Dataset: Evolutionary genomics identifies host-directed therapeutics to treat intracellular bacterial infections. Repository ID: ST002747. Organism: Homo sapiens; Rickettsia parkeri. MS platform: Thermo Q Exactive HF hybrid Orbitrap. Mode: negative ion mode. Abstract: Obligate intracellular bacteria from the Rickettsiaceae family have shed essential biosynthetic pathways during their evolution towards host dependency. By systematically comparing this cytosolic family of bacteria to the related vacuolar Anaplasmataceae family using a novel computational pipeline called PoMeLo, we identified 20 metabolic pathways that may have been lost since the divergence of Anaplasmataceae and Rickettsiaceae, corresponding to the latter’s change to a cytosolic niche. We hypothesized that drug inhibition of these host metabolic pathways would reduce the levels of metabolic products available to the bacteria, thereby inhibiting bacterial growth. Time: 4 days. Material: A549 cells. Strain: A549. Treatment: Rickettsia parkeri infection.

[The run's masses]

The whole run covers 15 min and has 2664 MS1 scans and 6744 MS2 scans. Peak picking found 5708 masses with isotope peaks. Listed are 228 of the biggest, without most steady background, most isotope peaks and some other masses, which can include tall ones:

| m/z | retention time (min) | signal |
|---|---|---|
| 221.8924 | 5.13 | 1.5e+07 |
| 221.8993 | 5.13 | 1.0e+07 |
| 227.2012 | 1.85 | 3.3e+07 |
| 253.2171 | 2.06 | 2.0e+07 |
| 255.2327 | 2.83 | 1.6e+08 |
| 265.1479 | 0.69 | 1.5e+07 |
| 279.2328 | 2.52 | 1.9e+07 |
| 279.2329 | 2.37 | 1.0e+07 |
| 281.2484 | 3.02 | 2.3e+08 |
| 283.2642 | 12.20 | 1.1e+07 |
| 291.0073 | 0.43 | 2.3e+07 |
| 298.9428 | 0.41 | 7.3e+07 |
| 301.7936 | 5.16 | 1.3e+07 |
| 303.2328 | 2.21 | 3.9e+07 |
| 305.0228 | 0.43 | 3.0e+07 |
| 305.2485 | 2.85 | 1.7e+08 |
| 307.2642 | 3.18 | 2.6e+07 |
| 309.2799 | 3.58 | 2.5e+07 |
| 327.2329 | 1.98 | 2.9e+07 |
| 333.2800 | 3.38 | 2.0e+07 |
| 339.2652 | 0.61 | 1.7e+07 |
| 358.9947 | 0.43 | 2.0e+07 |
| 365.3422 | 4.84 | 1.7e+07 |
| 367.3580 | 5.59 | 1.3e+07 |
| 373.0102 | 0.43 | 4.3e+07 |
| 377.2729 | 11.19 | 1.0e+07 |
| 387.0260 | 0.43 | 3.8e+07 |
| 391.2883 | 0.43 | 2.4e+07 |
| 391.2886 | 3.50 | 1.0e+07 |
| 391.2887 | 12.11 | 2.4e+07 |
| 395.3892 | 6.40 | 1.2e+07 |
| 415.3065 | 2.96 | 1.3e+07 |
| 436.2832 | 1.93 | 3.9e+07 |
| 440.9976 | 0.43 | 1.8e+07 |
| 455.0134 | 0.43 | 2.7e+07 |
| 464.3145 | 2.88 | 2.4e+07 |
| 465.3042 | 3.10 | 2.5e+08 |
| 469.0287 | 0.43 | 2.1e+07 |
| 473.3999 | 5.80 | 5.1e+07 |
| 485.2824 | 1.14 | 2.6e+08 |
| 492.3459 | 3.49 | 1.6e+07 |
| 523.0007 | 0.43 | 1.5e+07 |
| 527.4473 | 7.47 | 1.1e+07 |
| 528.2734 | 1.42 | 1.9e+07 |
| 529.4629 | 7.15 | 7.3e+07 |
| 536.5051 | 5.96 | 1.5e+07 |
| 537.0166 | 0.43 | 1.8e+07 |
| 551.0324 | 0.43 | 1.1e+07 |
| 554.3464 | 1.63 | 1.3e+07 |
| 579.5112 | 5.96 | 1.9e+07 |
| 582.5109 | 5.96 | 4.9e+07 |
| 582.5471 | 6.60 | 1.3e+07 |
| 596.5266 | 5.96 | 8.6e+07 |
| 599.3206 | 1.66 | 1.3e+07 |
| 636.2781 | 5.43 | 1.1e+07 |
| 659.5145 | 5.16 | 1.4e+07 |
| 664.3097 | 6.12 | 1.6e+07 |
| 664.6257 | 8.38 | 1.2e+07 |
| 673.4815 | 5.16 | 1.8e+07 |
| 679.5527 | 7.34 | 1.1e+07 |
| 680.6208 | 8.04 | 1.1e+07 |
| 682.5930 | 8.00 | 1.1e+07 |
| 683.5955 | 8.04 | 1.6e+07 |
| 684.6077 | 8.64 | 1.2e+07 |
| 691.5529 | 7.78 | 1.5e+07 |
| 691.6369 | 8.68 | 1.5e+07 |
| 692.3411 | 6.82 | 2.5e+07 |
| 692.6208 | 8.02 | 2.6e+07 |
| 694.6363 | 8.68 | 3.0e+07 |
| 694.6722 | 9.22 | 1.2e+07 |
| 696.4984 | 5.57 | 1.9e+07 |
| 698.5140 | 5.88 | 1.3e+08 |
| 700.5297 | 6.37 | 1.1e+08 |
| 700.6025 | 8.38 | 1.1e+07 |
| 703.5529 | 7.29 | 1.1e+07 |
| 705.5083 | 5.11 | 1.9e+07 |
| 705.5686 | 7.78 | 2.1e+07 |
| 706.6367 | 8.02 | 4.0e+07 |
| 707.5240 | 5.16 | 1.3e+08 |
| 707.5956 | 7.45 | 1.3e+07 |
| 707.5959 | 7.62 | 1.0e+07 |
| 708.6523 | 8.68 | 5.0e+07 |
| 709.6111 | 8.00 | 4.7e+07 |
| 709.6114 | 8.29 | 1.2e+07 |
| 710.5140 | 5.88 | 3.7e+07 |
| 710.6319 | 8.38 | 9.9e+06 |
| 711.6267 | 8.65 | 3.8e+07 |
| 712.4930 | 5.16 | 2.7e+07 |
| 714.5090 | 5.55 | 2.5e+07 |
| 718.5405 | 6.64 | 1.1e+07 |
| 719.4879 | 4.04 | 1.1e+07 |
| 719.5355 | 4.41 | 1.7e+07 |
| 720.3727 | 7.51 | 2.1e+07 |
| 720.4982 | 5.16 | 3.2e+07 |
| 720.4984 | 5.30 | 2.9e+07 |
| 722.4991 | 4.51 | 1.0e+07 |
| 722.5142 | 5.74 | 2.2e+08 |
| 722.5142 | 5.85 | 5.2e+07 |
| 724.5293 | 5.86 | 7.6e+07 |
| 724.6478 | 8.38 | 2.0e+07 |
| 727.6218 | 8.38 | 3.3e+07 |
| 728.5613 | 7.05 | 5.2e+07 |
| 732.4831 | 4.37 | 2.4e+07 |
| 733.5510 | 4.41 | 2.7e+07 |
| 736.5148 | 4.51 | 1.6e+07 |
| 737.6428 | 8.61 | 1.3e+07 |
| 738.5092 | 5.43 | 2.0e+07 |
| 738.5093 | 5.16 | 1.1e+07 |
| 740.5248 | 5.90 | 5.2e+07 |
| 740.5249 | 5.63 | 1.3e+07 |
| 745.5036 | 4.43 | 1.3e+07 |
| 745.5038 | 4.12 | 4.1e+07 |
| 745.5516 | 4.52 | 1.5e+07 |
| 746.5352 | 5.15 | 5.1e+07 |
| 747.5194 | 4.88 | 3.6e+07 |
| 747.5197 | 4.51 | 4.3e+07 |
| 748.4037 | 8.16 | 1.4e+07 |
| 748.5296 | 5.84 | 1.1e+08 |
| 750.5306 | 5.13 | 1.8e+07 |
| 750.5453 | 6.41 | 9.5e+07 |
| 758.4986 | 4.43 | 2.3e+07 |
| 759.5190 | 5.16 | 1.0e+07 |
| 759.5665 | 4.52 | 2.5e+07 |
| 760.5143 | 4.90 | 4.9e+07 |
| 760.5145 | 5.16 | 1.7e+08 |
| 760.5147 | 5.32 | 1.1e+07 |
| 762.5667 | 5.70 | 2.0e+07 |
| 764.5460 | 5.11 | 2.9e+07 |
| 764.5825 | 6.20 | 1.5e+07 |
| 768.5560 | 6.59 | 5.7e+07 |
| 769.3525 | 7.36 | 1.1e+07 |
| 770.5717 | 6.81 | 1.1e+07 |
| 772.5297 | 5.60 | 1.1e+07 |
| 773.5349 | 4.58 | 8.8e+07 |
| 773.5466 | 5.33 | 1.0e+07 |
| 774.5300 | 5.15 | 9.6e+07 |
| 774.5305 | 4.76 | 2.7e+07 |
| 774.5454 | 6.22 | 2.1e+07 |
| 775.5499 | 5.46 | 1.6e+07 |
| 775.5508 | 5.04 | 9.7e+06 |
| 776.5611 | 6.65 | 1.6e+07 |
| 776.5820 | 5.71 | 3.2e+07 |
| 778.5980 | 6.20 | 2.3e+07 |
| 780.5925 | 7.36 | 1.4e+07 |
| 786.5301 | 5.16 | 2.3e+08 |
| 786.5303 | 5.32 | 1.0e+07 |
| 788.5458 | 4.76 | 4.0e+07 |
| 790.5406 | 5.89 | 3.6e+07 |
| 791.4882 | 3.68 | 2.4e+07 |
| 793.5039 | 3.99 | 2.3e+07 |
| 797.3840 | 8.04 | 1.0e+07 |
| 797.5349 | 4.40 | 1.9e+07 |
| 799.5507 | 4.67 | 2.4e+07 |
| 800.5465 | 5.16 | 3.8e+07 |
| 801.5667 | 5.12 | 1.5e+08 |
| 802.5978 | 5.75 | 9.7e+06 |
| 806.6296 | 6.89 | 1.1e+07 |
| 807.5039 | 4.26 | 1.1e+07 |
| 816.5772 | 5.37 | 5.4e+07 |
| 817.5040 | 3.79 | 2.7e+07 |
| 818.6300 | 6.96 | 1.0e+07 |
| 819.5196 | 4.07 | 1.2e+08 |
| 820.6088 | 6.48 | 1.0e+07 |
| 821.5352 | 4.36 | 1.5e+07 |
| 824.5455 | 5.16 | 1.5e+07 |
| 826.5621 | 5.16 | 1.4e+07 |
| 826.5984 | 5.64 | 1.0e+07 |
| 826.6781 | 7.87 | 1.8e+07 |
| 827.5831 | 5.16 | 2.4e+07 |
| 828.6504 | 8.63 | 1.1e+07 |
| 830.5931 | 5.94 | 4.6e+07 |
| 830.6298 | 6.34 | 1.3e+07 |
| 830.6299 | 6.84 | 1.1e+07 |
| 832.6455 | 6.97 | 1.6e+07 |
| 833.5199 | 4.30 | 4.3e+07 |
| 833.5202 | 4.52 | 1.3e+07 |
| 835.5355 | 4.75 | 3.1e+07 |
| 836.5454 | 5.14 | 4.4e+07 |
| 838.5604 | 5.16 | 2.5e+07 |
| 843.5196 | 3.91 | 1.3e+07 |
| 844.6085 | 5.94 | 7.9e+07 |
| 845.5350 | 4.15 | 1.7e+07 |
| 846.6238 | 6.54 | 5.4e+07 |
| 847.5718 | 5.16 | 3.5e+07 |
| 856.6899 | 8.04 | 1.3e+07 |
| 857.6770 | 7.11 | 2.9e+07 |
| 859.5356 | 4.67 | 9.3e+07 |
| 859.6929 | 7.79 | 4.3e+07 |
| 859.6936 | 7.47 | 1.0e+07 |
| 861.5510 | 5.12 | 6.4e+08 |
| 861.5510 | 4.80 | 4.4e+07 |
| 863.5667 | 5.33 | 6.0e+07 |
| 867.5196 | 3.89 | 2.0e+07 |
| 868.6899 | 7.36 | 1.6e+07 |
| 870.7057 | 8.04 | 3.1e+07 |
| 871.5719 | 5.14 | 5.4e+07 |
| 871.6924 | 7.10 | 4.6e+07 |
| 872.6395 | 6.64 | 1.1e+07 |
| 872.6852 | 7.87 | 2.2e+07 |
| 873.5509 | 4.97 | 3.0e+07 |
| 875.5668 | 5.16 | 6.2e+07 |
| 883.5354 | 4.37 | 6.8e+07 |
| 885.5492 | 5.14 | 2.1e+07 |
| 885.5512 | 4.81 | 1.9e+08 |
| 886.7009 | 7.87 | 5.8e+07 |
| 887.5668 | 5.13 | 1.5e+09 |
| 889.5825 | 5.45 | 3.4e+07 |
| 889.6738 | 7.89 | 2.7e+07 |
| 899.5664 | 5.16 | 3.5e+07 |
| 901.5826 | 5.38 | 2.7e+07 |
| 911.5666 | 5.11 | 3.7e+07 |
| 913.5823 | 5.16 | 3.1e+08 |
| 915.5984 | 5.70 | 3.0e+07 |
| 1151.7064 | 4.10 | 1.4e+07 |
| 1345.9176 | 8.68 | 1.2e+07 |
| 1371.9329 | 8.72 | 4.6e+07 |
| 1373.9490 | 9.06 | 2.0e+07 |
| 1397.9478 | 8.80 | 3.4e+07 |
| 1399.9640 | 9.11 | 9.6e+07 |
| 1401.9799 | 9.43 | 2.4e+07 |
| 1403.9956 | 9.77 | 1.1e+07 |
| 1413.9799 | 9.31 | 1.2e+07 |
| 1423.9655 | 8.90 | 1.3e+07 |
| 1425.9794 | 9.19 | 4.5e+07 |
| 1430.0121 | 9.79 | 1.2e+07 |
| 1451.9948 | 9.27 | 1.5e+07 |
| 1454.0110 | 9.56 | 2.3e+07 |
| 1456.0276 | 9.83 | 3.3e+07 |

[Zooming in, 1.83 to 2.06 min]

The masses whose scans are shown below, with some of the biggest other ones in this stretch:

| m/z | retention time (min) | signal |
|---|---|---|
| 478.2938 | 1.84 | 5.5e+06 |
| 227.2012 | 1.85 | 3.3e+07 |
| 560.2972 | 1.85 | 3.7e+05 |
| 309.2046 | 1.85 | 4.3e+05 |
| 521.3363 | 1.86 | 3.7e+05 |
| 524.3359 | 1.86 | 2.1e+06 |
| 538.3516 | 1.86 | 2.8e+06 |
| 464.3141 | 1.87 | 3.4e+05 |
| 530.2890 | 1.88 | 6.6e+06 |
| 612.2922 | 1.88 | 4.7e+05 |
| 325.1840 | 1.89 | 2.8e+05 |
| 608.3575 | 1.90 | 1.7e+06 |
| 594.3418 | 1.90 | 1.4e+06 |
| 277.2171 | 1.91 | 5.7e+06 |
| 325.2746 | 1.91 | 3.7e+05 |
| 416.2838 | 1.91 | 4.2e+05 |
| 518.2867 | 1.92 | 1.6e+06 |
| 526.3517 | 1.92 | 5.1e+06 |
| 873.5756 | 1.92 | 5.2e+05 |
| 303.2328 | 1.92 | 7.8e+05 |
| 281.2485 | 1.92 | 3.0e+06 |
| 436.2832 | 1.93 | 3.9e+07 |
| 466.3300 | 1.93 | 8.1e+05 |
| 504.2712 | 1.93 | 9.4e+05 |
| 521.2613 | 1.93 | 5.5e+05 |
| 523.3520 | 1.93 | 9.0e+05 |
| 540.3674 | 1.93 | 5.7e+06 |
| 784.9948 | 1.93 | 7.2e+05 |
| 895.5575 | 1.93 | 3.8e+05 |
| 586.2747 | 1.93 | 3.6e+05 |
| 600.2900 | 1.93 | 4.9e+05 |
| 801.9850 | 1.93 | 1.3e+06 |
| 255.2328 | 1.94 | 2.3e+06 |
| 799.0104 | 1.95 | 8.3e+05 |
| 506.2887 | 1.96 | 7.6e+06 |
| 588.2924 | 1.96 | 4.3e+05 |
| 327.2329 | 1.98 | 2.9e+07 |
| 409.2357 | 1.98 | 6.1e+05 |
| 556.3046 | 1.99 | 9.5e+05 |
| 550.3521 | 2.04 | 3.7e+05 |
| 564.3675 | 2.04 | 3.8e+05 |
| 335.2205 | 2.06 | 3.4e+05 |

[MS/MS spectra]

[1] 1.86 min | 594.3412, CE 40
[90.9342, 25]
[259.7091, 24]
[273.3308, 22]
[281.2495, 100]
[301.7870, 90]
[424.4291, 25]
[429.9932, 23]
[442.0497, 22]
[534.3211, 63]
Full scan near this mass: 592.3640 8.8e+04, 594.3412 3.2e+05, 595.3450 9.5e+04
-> Best ion formula, uncertain: C28H53NO10P-. A better scan would help confirm this. Some main peaks are unassigned, so the spectrum may be mixed.

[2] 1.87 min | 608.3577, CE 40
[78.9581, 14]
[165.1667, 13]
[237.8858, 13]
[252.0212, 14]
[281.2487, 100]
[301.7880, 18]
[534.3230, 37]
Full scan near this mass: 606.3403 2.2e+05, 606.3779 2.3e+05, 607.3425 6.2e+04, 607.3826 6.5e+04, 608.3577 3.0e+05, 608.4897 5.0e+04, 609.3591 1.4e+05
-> The ion is C29H55NO10P-. Confidence 0.99.
Peaks: 78.9581 = O3P- | 281.2487 = C18H33O2-

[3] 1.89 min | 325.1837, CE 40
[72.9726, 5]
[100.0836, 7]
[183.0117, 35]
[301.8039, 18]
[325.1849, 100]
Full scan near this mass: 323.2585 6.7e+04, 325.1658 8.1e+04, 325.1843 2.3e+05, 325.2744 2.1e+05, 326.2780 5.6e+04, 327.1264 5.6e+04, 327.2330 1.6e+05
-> Ion C18H29O3S-, likely [M-H]- of C18H30O3S; structure open. A better scan would help confirm this. Confidence 0.76. The spectrum may be mixed.
Possible structures for C18H30O3S [M-H]- (probability): Dodecylbenzenesulfonic acid, CCCCCCCCCCCCc1ccc(S(=O)(=O)O)cc1 0.21 | 4-dodecan-3-ylbenzenesulfonic acid, CCCCCCCCCC(CC)c1ccc(S(=O)(=O)O)cc1 0.09 | 2-dodecylbenzenesulfonic acid, CCCCCCCCCCCCc1ccccc1S(=O)(=O)O 0.08 | none of these 0.62
Peaks: 183.0117 = C8H7O3S- | 325.1849 = precursor

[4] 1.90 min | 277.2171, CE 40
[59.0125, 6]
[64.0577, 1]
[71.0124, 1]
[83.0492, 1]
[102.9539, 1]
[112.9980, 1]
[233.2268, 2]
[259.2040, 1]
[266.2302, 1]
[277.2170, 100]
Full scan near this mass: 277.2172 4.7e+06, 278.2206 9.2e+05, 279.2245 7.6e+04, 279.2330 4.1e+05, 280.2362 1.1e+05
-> The ion is C18H29O2-. A better scan would help confirm this.

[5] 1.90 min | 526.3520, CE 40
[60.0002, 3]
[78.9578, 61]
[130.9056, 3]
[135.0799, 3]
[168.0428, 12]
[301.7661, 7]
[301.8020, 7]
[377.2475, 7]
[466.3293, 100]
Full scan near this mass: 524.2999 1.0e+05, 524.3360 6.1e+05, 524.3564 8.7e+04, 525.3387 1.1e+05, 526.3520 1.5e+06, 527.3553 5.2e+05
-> Tentatively the lipid LPC O-16:0 (C24H52NO6P, [M+HCOO]-). Confidence 0.56.
Peaks: 168.0428 = C4H11NO4P- | 466.3293 = C23H49NO6P- loss of C2H4O2

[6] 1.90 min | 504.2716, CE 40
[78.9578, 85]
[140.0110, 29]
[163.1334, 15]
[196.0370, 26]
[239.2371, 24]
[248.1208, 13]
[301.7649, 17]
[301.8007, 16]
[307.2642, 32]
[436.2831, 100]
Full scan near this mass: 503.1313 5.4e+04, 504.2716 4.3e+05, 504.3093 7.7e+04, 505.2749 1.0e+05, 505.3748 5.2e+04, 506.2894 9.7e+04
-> Likely the lipid LPE O-16:1 (C21H44NO6P, [M-H+HCOONa]-). Another ion of the same compound would help confirm this. Confidence 0.73.
Peaks: 163.1334 = C8H19O3- | 239.2371 = C16H31O- | 307.2642 = C20H35O2- | 436.2831 = C21H43NO6P- loss of CHNaO2

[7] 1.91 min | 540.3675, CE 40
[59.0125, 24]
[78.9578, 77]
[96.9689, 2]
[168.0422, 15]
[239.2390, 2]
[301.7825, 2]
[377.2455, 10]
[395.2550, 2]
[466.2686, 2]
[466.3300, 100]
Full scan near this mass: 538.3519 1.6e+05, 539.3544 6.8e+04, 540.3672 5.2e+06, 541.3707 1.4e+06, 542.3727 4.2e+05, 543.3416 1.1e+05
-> Comes out with scan 5, and together they fit one molecule, C24H52NO6P, as [M+HCOO]- there and [M+CH3COO]- here. Tentatively the lipid PC O-16:0 (C24H52NO6P, [M+CH3COO]-). Confidence 0.61.
Peaks: 168.0422 = C4H11NO4P- | 377.2455 = C19H38O5P- | 466.3300 = C23H49NO6P- loss of C3H6O2

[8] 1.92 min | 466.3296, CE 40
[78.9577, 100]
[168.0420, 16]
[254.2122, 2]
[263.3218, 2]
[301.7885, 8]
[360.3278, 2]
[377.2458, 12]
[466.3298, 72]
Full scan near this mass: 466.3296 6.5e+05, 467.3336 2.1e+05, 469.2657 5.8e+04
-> Comes out with scan 5, which has this ion among its fragments, so it may be a piece broken off in the ion source. Going by this scan only: Ion C23H49NO6P-, likely [M-H]- of C23H50NO6P; structure open.

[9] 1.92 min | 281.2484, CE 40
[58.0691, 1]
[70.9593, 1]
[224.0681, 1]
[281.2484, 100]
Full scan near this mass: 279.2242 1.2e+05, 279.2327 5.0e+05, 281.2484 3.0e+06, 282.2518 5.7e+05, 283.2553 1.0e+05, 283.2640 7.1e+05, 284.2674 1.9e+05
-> Best ion formula, uncertain: C18H33O2-. A better scan would help confirm this.

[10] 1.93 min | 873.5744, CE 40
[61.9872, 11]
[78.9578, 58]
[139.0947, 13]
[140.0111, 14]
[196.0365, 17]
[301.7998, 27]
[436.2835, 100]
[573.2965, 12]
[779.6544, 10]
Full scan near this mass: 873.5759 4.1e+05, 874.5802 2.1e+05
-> Comes out with scan 6, and together they fit one molecule, C21H44NO6P, as [M-H+HCOONa]- there and [2M-H]- here. So this ion is probably C42H87N2O12P2-.
Peaks: 140.0111 = C2H7NO4P- | 196.0365 = C9H8O5-• | 436.2835 = C21H43NO6P- | 573.2965 = C25H51O10P2-

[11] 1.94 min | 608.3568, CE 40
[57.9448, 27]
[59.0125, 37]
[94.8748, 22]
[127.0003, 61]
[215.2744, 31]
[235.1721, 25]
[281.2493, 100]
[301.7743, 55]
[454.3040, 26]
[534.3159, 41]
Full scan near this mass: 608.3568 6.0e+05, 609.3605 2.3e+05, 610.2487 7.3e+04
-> The ion is C29H55NO10P-. A better scan would help confirm this.

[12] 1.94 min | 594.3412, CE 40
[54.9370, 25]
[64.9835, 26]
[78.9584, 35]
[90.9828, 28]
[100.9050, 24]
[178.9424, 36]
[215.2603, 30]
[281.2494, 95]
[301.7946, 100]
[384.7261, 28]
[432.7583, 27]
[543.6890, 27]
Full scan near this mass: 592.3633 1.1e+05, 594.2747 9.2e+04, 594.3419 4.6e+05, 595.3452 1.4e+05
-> Best ion formula, uncertain: C28H53NO10P-. A better scan would help confirm this. Some main peaks are unassigned, so the spectrum may be mixed.

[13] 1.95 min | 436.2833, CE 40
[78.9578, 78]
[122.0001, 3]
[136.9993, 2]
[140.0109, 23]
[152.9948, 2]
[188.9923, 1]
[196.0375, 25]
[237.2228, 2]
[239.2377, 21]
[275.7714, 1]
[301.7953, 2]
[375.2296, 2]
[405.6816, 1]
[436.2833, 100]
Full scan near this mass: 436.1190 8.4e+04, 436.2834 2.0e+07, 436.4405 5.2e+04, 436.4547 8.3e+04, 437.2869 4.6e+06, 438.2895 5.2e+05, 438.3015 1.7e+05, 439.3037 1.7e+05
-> Appears at about the same time as scan 6, and the two masses fit one molecule, C21H44NO6P, as [M-H+HCOONa]- there and [M-H]- here. The ion is then C21H43NO6P-.

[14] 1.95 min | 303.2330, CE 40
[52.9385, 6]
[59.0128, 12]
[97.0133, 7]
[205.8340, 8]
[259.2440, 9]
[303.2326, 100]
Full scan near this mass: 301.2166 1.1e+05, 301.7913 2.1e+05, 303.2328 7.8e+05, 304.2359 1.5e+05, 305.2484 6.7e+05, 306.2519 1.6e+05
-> Best ion formula, uncertain: C20H31O2-.

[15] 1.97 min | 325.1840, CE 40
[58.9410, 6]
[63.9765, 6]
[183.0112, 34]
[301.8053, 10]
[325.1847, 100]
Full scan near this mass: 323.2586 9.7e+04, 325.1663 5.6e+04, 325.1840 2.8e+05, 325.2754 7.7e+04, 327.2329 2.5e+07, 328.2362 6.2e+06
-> Ion C18H29O3S-, likely [M-H]- of C18H30O3S; structure open. A better scan would help confirm this. Confidence 0.76.
Possible structures for C18H30O3S [M-H]- (probability): Dodecylbenzenesulfonic acid, CCCCCCCCCCCCc1ccc(S(=O)(=O)O)cc1 0.21 | 4-dodecan-3-ylbenzenesulfonic acid, CCCCCCCCCC(CC)c1ccc(S(=O)(=O)O)cc1 0.09 | 2-dodecylbenzenesulfonic acid, CCCCCCCCCCCCc1ccccc1S(=O)(=O)O 0.08 | none of these 0.62
Peaks: 183.0112 = C8H7O3S- | 325.1847 = precursor

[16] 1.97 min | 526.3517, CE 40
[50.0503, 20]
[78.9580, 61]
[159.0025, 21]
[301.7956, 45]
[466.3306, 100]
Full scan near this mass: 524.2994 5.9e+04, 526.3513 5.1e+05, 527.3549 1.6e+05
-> Tentatively the lipid LPC O-16:0 (C24H52NO6P, [M+HCOO]-). A better scan would help confirm this. Confidence 0.52.
Peaks: 78.9580 = O3P- | 466.3306 = C23H49NO6P- loss of C2H4O2

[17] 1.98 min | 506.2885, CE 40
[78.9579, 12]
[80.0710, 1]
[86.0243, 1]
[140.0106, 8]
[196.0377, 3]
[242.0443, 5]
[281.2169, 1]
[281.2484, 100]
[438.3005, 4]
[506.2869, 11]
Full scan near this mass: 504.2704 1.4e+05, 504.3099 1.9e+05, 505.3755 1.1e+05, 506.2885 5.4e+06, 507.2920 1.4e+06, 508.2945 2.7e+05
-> Ion C24H45NO8P-, likely [M-H]- of C24H46NO8P; structure open. Confidence 0.98.
Possible structures for C24H46NO8P [M-H]- (probability): CCCCCCCCC=CCCCCCCCC(=O)OCC(COP(=O)(O)OCCN)OC=O (in silico) 0.15 | CCCCCCCCC=CCCCCCCCC(=O)OC(COC=O)COP(=O)(O)OCCN (in silico) 0.08 | none of these 0.77
Peaks: 281.2484 = C18H33O2- | 506.2869 = precursor

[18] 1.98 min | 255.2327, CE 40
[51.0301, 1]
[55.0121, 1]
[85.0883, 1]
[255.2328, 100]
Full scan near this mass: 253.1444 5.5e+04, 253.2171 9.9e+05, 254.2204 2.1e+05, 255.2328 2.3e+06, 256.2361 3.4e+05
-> Best ion formula, uncertain: C16H31O2-. A better scan would help confirm this.

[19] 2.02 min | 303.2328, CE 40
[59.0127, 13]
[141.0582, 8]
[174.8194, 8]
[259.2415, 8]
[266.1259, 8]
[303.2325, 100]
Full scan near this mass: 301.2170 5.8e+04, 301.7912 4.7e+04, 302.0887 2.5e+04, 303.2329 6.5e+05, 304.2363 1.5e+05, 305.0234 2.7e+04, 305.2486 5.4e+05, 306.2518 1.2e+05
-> The ion is C20H31O2-. A better scan would help confirm this.

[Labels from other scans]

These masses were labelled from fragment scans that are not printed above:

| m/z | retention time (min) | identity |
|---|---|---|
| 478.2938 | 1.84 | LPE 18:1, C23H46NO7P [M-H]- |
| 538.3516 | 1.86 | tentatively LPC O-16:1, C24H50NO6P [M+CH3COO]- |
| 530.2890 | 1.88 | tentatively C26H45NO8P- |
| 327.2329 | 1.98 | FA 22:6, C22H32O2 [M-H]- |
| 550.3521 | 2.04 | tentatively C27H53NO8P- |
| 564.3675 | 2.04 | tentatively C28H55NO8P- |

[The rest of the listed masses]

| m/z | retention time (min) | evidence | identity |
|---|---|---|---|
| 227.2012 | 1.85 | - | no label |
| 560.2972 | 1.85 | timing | probably [M-H+CH3COONa]- of the molecule that gives 478.2938 (LPE 18:1) |
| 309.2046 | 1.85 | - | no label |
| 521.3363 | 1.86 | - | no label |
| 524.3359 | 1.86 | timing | probably [M+HCOO]- of the molecule that gives 538.3516 (tentatively LPC O-16:1) |
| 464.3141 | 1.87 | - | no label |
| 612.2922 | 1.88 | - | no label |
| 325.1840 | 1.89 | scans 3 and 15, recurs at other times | probably C18H30O3S [M-H]- (the spectrum may be mixed) (perhaps background, or a peak's tail) |
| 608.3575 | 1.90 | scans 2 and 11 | C29H55NO10P- |
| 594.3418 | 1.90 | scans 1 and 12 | tentatively C28H53NO10P- (the spectrum may be mixed) |
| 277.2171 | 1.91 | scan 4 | probably C18H29O2- |
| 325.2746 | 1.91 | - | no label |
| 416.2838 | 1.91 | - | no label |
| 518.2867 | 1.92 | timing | probably [M-H+CH3COONa]- of the molecule that gives 504.2712 (likely LPE O-16:1) |
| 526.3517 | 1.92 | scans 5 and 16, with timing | probably [M+HCOO]- of the molecule that gives 540.3674 (tentatively PC O-16:0) |
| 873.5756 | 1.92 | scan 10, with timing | probably [2M-H]- of the molecule that gives 504.2712 (likely LPE O-16:1) |
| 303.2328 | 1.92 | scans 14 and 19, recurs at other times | tentatively C20H31O2- (perhaps background, or a peak's tail) |
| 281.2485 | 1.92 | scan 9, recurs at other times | tentatively C18H33O2- (perhaps background, or a peak's tail) |
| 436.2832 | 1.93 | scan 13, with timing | probably [M-H]- of the molecule that gives 504.2712 (likely LPE O-16:1) |
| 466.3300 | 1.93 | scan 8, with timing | C23H49NO6P-, probably an in-source fragment of the molecule that gives 540.3674 (tentatively PC O-16:0) |
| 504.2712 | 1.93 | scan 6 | likely LPE O-16:1, C21H44NO6P [M-H+HCOONa]- |
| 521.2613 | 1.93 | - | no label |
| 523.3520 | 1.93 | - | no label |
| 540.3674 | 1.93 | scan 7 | tentatively PC O-16:0, C24H52NO6P [M+CH3COO]- |
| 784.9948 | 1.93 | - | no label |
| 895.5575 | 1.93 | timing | probably [2M+Na-2H]- of the molecule that gives 504.2712 (likely LPE O-16:1) |
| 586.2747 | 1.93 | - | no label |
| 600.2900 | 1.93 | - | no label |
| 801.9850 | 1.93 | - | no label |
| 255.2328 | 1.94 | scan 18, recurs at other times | tentatively C16H31O2- (perhaps background, or a peak's tail) |
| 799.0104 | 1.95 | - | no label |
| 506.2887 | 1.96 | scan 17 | probably C24H46NO8P [M-H]- |
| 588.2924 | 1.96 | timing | probably [M-H+CH3COONa]- of the molecule that gives 506.2887 (C24H46NO8P) |
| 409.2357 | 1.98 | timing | probably [M-H+CH3COONa]- of the molecule that gives 327.2329 (FA 22:6) |
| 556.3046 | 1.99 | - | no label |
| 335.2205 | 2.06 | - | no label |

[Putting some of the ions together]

- At 1.84 min, 2 masses probably come from one molecule, LPE 18:1 (C23H46NO7P): 478.2938 [M-H]- and 560.2972 [M-H+CH3COONa]-.
- At 1.86 min, 2 masses probably come from one molecule, tentatively LPC O-16:1 (C24H50NO6P): 538.3516 [M+CH3COO]- and 524.3359 [M+HCOO]-.
- At 1.93 min, 5 masses probably come from one molecule, likely LPE O-16:1 (C21H44NO6P): 504.2712 [M-H+HCOONa]-, 436.2832 [M-H]-, 518.2867 [M-H+CH3COONa]-, 873.5756 [2M-H]- and 895.5575 [2M+Na-2H]-.
- At 1.93 min, 3 masses probably come from one molecule, tentatively PC O-16:0 (C24H52NO6P): 540.3674 [M+CH3COO]-, 526.3517 [M+HCOO]- and 466.3300 fragment.
- At 1.96 min, 2 masses probably come from one molecule, C24H46NO8P: 506.2887 [M-H]- and 588.2924 [M-H+CH3COONa]-.
- At 1.98 min, 2 masses probably come from one molecule, FA 22:6 (C22H32O2): 327.2329 [M-H]- and 409.2357 [M-H+CH3COONa]-.